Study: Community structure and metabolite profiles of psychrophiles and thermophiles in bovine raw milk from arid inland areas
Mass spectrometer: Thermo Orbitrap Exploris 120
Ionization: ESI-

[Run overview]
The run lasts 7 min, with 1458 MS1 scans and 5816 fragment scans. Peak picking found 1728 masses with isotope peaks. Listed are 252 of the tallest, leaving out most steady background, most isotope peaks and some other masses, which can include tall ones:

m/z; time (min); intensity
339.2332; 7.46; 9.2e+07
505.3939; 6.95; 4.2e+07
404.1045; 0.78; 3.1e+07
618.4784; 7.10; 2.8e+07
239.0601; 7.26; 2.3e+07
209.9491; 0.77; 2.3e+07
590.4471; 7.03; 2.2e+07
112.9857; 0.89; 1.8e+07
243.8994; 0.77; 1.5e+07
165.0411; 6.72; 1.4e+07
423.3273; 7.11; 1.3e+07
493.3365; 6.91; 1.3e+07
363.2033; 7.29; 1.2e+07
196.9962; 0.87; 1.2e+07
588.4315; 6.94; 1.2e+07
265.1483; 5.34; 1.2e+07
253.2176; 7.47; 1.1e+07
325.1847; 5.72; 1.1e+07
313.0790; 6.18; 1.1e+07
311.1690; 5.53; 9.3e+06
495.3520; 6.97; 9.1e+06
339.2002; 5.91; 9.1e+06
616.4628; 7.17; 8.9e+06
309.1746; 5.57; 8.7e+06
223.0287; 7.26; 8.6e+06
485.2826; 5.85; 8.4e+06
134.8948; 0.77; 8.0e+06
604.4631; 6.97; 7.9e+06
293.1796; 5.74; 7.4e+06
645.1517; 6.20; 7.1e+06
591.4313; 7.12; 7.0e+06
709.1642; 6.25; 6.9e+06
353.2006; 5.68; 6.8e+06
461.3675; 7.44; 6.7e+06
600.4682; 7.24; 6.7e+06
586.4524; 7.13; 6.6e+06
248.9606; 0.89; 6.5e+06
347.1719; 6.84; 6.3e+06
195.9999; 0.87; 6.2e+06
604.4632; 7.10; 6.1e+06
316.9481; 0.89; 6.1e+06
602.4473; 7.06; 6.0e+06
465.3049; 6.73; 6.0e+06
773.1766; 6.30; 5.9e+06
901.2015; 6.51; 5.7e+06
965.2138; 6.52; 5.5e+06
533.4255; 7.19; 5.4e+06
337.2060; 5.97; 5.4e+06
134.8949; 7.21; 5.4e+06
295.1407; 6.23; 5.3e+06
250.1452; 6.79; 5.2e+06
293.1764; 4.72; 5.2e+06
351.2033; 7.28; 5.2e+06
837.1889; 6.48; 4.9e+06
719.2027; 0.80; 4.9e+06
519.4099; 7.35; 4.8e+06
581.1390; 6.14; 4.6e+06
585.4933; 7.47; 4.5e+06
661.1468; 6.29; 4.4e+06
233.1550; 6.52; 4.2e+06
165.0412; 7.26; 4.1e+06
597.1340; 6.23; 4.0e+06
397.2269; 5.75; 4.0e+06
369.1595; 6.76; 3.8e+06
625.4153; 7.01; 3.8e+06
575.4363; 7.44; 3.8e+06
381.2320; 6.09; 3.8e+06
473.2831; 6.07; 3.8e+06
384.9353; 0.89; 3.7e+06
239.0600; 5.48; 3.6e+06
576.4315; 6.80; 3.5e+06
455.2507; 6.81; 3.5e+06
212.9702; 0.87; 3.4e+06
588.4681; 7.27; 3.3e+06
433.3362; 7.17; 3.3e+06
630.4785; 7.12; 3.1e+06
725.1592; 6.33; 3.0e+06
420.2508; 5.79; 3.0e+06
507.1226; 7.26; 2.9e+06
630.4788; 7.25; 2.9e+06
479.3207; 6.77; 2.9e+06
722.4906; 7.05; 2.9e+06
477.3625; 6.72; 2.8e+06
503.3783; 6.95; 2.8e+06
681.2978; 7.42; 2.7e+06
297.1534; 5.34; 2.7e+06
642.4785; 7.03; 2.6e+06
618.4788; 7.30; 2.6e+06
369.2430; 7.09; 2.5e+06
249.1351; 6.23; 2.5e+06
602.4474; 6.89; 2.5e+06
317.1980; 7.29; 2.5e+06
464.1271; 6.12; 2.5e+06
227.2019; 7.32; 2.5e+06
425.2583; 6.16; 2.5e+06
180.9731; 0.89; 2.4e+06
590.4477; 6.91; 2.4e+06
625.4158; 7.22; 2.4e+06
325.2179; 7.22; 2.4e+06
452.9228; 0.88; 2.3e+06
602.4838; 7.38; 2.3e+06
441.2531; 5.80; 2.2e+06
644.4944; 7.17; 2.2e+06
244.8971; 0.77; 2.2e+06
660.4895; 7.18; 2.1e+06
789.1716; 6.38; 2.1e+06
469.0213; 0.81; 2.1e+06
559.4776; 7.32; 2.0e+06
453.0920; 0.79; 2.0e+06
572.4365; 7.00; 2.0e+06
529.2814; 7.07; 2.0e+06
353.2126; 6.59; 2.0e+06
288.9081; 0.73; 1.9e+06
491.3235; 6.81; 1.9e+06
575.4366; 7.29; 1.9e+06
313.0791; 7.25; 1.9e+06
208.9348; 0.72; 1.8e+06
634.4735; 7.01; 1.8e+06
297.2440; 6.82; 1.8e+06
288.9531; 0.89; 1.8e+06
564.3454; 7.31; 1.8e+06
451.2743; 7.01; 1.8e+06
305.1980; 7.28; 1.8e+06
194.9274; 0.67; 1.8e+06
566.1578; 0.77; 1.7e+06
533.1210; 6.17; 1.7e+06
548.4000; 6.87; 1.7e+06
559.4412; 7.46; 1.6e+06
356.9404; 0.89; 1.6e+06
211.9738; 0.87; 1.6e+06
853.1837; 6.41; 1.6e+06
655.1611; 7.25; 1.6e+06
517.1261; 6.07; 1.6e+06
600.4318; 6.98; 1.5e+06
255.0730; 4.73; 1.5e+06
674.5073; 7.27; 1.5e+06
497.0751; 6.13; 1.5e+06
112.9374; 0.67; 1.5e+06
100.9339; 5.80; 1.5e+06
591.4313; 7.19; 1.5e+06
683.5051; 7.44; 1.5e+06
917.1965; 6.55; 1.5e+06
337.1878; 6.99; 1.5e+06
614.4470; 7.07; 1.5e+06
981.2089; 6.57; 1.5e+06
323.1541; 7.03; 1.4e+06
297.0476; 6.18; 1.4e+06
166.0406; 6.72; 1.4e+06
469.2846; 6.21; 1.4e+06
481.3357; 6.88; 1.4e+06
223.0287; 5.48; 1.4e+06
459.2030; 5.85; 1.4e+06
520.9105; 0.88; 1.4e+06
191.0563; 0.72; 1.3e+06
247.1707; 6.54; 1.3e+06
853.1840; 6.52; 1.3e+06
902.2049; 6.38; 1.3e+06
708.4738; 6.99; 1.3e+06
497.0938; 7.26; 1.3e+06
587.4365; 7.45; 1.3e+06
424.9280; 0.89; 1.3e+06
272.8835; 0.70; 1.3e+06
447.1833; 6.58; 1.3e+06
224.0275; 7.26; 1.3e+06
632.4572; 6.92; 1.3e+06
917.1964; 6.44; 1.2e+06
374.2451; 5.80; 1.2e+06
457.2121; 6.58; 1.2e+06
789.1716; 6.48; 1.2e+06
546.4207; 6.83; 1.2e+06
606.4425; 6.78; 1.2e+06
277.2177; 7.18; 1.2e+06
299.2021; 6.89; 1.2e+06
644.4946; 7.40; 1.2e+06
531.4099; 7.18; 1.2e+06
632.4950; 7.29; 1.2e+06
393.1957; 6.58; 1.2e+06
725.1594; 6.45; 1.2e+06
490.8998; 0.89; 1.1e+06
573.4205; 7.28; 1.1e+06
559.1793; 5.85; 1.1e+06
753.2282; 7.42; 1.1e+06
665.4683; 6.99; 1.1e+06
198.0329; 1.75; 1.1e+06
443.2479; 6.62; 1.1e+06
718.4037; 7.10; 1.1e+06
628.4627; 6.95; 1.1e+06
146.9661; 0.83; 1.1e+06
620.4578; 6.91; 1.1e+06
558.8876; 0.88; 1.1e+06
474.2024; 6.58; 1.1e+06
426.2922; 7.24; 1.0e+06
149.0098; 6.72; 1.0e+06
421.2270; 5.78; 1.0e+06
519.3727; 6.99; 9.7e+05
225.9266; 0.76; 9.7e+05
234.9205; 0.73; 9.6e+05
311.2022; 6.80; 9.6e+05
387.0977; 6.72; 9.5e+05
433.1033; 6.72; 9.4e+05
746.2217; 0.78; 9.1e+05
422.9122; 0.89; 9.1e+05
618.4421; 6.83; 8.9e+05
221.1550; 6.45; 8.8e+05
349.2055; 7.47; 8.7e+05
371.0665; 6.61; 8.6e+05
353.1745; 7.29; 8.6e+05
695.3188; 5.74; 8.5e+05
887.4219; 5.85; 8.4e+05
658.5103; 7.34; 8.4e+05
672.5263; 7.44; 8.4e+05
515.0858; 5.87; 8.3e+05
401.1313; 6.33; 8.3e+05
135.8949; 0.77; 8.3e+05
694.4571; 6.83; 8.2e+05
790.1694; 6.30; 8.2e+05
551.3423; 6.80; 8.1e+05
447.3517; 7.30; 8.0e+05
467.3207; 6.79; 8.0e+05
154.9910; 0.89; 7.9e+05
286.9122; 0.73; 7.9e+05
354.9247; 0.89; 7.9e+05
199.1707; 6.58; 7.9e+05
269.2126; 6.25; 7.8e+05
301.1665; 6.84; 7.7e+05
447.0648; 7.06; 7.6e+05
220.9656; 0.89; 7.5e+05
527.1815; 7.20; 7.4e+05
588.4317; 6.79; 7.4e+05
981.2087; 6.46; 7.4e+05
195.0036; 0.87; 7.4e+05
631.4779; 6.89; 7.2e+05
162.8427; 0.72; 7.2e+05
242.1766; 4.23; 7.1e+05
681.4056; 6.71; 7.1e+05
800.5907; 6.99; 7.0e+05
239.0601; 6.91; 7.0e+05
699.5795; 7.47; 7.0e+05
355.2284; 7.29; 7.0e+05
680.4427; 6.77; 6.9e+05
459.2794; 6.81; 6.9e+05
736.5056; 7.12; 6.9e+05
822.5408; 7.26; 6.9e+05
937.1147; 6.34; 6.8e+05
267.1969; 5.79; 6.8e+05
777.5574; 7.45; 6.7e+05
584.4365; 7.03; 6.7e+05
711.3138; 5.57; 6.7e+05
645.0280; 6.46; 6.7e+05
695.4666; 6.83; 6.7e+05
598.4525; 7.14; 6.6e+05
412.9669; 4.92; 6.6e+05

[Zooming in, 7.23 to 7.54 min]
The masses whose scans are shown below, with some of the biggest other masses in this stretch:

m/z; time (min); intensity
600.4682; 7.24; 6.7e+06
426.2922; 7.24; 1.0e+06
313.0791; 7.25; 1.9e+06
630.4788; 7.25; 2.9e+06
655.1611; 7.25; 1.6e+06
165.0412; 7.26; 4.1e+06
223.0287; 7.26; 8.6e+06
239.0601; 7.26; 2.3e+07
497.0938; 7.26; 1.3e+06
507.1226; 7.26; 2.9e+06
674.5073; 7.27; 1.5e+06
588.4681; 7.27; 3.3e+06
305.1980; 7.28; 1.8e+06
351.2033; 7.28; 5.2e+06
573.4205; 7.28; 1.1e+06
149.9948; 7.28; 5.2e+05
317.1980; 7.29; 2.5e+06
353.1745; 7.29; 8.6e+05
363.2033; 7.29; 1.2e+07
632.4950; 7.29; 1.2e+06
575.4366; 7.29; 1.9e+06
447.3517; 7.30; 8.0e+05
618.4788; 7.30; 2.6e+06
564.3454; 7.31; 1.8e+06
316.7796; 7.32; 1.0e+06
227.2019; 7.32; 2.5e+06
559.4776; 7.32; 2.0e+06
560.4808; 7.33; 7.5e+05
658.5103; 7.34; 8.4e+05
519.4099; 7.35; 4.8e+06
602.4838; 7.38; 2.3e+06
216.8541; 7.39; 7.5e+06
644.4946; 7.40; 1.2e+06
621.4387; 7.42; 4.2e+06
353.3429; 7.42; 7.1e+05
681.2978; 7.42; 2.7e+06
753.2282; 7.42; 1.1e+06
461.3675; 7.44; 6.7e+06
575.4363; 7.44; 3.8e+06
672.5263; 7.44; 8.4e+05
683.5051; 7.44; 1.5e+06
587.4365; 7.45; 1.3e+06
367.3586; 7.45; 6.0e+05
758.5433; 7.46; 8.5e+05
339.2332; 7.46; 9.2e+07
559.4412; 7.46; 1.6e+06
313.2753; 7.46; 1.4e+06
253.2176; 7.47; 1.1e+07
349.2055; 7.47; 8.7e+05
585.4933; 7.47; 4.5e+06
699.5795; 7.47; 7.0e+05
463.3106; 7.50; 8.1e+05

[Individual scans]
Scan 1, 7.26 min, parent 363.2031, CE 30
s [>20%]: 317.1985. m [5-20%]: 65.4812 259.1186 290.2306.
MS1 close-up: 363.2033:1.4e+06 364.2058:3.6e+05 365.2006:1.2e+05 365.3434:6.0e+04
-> Losses from the precursor: CH2O2 to 317.1985. Ion formula C17H31O8-; adduct and structure open.

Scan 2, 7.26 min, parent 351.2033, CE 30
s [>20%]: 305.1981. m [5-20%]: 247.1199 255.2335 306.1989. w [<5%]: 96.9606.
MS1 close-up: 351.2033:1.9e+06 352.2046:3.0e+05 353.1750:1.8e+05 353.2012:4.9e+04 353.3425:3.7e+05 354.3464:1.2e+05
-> Losses from the precursor: CH2O2 to 305.1981. Ion formula C16H31O8-; adduct and structure open. A better scan would help confirm this.

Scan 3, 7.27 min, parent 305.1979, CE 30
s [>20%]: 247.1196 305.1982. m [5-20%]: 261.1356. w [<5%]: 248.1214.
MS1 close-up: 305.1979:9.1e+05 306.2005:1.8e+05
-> Comes out with scan 2, which has this ion among its fragments, so it may be a piece broken off in the ion source. Without that clue: C15H29O6-; most likely C15H30O6 as [M-H]-. No structure assigned. Another ion of the same compound would help confirm this.

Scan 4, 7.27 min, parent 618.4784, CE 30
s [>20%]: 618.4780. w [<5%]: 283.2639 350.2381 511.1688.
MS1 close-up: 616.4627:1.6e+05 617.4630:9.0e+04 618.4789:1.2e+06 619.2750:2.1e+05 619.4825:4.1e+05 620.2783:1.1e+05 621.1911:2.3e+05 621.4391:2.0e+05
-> C34H68NO6S-; most likely C34H69NO6S as [M-H]-. No structure assigned. Class: Fatty Acyls.
Candidates for C34H69NO6S [M-H]-, with the chance of each:
  Sulfobacin A, CC(C)CCCCCCCCCCCC(O)CC(=O)NC(CS(=O)(=O)O)C(O)CCCCCCCCCCCC(C)C (0.18)
  CCCCCCCCCCCCCCCC(O)C(=O)NC(CS(=O)(=O)O)C(O)CCCCCCCCCCCCCC (0.16)
  none of these (0.66)

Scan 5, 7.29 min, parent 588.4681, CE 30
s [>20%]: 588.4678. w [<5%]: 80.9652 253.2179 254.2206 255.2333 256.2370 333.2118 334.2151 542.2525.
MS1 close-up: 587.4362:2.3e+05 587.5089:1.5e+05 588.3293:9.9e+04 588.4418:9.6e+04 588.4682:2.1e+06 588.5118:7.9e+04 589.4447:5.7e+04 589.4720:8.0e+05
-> Formula candidates: C33H66NO5S-, score 0.09.

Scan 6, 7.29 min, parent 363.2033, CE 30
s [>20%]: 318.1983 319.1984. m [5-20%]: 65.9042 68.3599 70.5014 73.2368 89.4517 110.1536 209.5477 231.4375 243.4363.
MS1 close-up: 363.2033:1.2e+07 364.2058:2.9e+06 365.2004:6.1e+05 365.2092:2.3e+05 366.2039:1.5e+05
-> Ion formula C17H31O8-; adduct and structure open. A better scan would help confirm this. Much of the strong signal is not assigned to this ion.

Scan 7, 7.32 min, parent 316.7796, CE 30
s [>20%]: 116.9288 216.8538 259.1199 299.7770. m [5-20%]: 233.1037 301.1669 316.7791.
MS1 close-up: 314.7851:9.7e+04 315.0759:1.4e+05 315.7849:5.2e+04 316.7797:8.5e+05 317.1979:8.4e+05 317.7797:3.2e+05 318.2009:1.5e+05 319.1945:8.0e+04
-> Reads as inorganic or metal-containing ion. The spectrum may be mixed.

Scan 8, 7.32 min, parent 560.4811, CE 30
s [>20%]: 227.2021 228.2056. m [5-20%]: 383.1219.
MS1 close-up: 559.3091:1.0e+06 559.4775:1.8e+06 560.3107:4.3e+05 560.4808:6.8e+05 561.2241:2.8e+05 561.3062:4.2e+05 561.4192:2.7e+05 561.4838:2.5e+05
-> Formula candidates: C34H62N3O3-, score 0.46. The spectrum may be mixed.

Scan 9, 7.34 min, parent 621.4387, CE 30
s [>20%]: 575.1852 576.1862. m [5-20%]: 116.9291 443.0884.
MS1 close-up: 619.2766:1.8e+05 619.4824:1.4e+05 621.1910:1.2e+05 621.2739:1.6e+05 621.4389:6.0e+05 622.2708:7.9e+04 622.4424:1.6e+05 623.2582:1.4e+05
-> Best ion formula, uncertain: C36H61O8-. Much of the strong signal is not assigned to this ion.

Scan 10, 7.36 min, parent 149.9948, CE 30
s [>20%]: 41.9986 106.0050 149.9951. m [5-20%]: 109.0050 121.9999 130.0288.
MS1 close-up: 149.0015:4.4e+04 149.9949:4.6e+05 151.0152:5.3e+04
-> Losses from the precursor: CO to 121.9999, CO2 to 106.0050. C5N3O3-; most likely C5HN3O3 as [M-H]-. No structure assigned.
Candidates for C5HN3O3 [M-H]-, with the chance of each:
  [1,3]oxazolo[5,4-d]pyrimidine-2,5-dione, O=C1N=CC2=NC(=O)OC2=N1 (0.16)
  pyrrolo[3,4-d]imidazole-2,4,6-trione, O=c1nc2c(=O)[nH]c(=O)c-2n1 (0.06)
  none of these (0.78)

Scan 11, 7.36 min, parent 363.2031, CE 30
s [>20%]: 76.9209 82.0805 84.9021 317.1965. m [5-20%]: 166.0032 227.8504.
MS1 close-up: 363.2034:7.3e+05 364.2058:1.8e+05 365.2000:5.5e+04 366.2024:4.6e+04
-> Losses from the precursor: CH2O2 to 317.1965. Best ion formula, uncertain: C17H31O8-. Much of the strong signal is not assigned to this ion.

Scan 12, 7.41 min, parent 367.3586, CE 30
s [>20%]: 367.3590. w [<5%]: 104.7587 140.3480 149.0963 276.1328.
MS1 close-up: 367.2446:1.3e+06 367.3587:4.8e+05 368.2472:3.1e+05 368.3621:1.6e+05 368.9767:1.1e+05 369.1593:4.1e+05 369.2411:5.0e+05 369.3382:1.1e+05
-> Ion formula C24H47O2-; adduct and structure open. A better scan would help confirm this. The spectrum may be mixed.

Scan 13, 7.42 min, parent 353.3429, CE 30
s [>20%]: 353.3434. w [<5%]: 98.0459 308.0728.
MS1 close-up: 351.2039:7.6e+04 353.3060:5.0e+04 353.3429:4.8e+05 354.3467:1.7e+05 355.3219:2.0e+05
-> Best ion formula, uncertain: C23H45O2-. May be an in-source fragment.

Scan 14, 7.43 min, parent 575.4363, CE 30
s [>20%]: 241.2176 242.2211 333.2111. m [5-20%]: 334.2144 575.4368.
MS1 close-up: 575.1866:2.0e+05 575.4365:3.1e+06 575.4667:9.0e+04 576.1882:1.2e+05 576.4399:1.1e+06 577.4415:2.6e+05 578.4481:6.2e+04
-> Best ion formula, uncertain: C35H59O6-. Another ion of the same compound would help confirm this.

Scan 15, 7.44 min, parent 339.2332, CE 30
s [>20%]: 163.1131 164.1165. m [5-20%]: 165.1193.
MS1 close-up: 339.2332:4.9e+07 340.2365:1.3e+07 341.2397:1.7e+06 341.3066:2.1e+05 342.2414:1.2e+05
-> [M-H]- of C23H32O2, probably 2,2`-Methylenebis(6-tert-butyl-p-cresol), Cc1cc(Cc2cc(C)cc(C(C)(C)C)c2O)c(O)c(C(C)(C)C)c1. Much of the strong signal is not assigned to this ion.

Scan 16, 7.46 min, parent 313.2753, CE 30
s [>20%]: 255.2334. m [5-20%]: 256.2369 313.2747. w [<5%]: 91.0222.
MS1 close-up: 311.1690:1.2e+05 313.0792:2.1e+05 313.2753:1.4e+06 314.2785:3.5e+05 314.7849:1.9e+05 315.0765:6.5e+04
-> A weak lead: FA 19:0;O, C19H38O3, [M-H]-.

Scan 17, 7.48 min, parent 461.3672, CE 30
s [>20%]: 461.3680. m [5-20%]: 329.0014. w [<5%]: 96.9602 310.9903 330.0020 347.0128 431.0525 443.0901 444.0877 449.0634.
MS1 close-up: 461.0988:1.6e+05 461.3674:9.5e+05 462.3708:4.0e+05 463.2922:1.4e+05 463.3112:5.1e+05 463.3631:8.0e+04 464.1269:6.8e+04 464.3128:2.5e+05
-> Best ion formula, uncertain: C26H53O4S-.

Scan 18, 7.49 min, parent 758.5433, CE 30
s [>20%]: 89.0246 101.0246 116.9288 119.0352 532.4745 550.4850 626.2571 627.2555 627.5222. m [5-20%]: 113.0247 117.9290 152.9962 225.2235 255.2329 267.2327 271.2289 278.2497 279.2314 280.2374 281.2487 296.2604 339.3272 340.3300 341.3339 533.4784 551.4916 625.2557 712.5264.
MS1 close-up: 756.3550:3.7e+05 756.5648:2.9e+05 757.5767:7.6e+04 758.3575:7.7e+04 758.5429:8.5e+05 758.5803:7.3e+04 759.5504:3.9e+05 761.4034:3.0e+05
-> A weak lead: HexCer 34:2;O3, C40H75NO9, [M+HCOO]-.

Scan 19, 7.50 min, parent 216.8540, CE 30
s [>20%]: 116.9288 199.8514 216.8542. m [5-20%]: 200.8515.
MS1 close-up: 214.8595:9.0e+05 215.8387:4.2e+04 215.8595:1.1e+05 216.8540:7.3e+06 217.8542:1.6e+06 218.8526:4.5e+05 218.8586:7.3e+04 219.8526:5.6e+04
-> Reads as inorganic or metal-containing ion.

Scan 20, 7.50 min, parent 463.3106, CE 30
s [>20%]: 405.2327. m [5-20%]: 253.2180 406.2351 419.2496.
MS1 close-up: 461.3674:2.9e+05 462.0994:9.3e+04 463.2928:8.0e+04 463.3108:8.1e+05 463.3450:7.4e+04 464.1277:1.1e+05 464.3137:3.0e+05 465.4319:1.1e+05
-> Formula candidates: C24H47O6S-, score 0.30; C26H44N2O3P-, score 0.14.

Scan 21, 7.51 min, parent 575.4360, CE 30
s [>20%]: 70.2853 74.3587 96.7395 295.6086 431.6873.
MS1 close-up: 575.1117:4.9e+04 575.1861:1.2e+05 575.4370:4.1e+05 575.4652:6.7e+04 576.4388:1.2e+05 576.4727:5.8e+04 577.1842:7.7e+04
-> Best ion formula, uncertain: C35H59O6-. Another ion of the same compound would help confirm this. Much of the strong signal is not assigned to this ion.

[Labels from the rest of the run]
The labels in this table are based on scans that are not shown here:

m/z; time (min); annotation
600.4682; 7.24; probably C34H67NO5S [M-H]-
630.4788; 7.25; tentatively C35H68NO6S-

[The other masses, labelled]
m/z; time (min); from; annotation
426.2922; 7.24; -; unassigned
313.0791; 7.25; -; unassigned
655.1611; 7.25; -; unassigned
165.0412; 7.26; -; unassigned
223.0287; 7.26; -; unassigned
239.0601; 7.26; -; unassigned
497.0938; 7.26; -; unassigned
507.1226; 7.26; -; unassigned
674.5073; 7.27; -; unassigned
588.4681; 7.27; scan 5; unassigned
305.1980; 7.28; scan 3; probably C15H30O6 [M-H]-
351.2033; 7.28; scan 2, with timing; probably [M+HCOO]- of the molecule that gives 305.1980 (C15H30O6)
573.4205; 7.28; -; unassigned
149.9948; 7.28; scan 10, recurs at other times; probably C5HN3O3 [M-H]- (perhaps background, or a peak's tail)
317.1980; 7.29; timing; probably [M-H]- of the molecule that gives 363.2033 (C16H30O6)
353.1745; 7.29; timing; probably [M+Cl]- of the molecule that gives 363.2033 (C16H30O6)
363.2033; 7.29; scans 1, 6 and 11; C17H31O8-, which with 317.1980 and 353.1745 fits [M+HCOO]- of C16H30O6
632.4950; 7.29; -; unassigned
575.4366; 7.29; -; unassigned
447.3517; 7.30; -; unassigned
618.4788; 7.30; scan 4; probably C34H69NO6S [M-H]-
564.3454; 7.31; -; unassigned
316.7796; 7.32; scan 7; probably an inorganic or metal-containing ion
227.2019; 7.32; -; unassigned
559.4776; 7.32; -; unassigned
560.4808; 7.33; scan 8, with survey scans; probably an isotope peak of 559.4776
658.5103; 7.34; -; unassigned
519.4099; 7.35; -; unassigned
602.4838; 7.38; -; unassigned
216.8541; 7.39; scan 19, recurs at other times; probably an inorganic or metal-containing ion (perhaps background, or a peak's tail)
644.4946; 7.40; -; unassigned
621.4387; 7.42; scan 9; tentatively C36H61O8- (the spectrum may be mixed)
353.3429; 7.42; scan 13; tentatively C23H45O2-
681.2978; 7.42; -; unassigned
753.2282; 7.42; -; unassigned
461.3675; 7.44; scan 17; tentatively C26H53O4S-
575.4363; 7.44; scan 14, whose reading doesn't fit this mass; unassigned
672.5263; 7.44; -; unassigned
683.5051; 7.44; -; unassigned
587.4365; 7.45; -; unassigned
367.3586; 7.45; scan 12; probably C24H47O2- (the spectrum may be mixed)
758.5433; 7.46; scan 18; tentatively HexCer 34:2;O3, C40H75NO9 [M+HCOO]-
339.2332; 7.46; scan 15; likely 2,2`-Methylenebis(6-tert-butyl-p-cresol), C23H32O2 [M-H]- (the spectrum may be mixed), usually a lab contaminant
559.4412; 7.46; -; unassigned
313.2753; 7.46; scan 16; tentatively FA 19:0;O, C19H38O3 [M-H]-
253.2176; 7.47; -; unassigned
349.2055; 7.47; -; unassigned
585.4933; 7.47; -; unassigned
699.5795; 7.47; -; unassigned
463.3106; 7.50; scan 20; unassigned

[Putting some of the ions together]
- At 7.28 min, 2 masses probably come from one molecule, C15H30O6: 305.1980 [M-H]- and 351.2033 [M+HCOO]-.
- At 7.29 min, 3 masses probably come from one molecule, C16H30O6: 363.2033 [M+HCOO]-, 317.1980 [M-H]- and 353.1745 [M+Cl]-.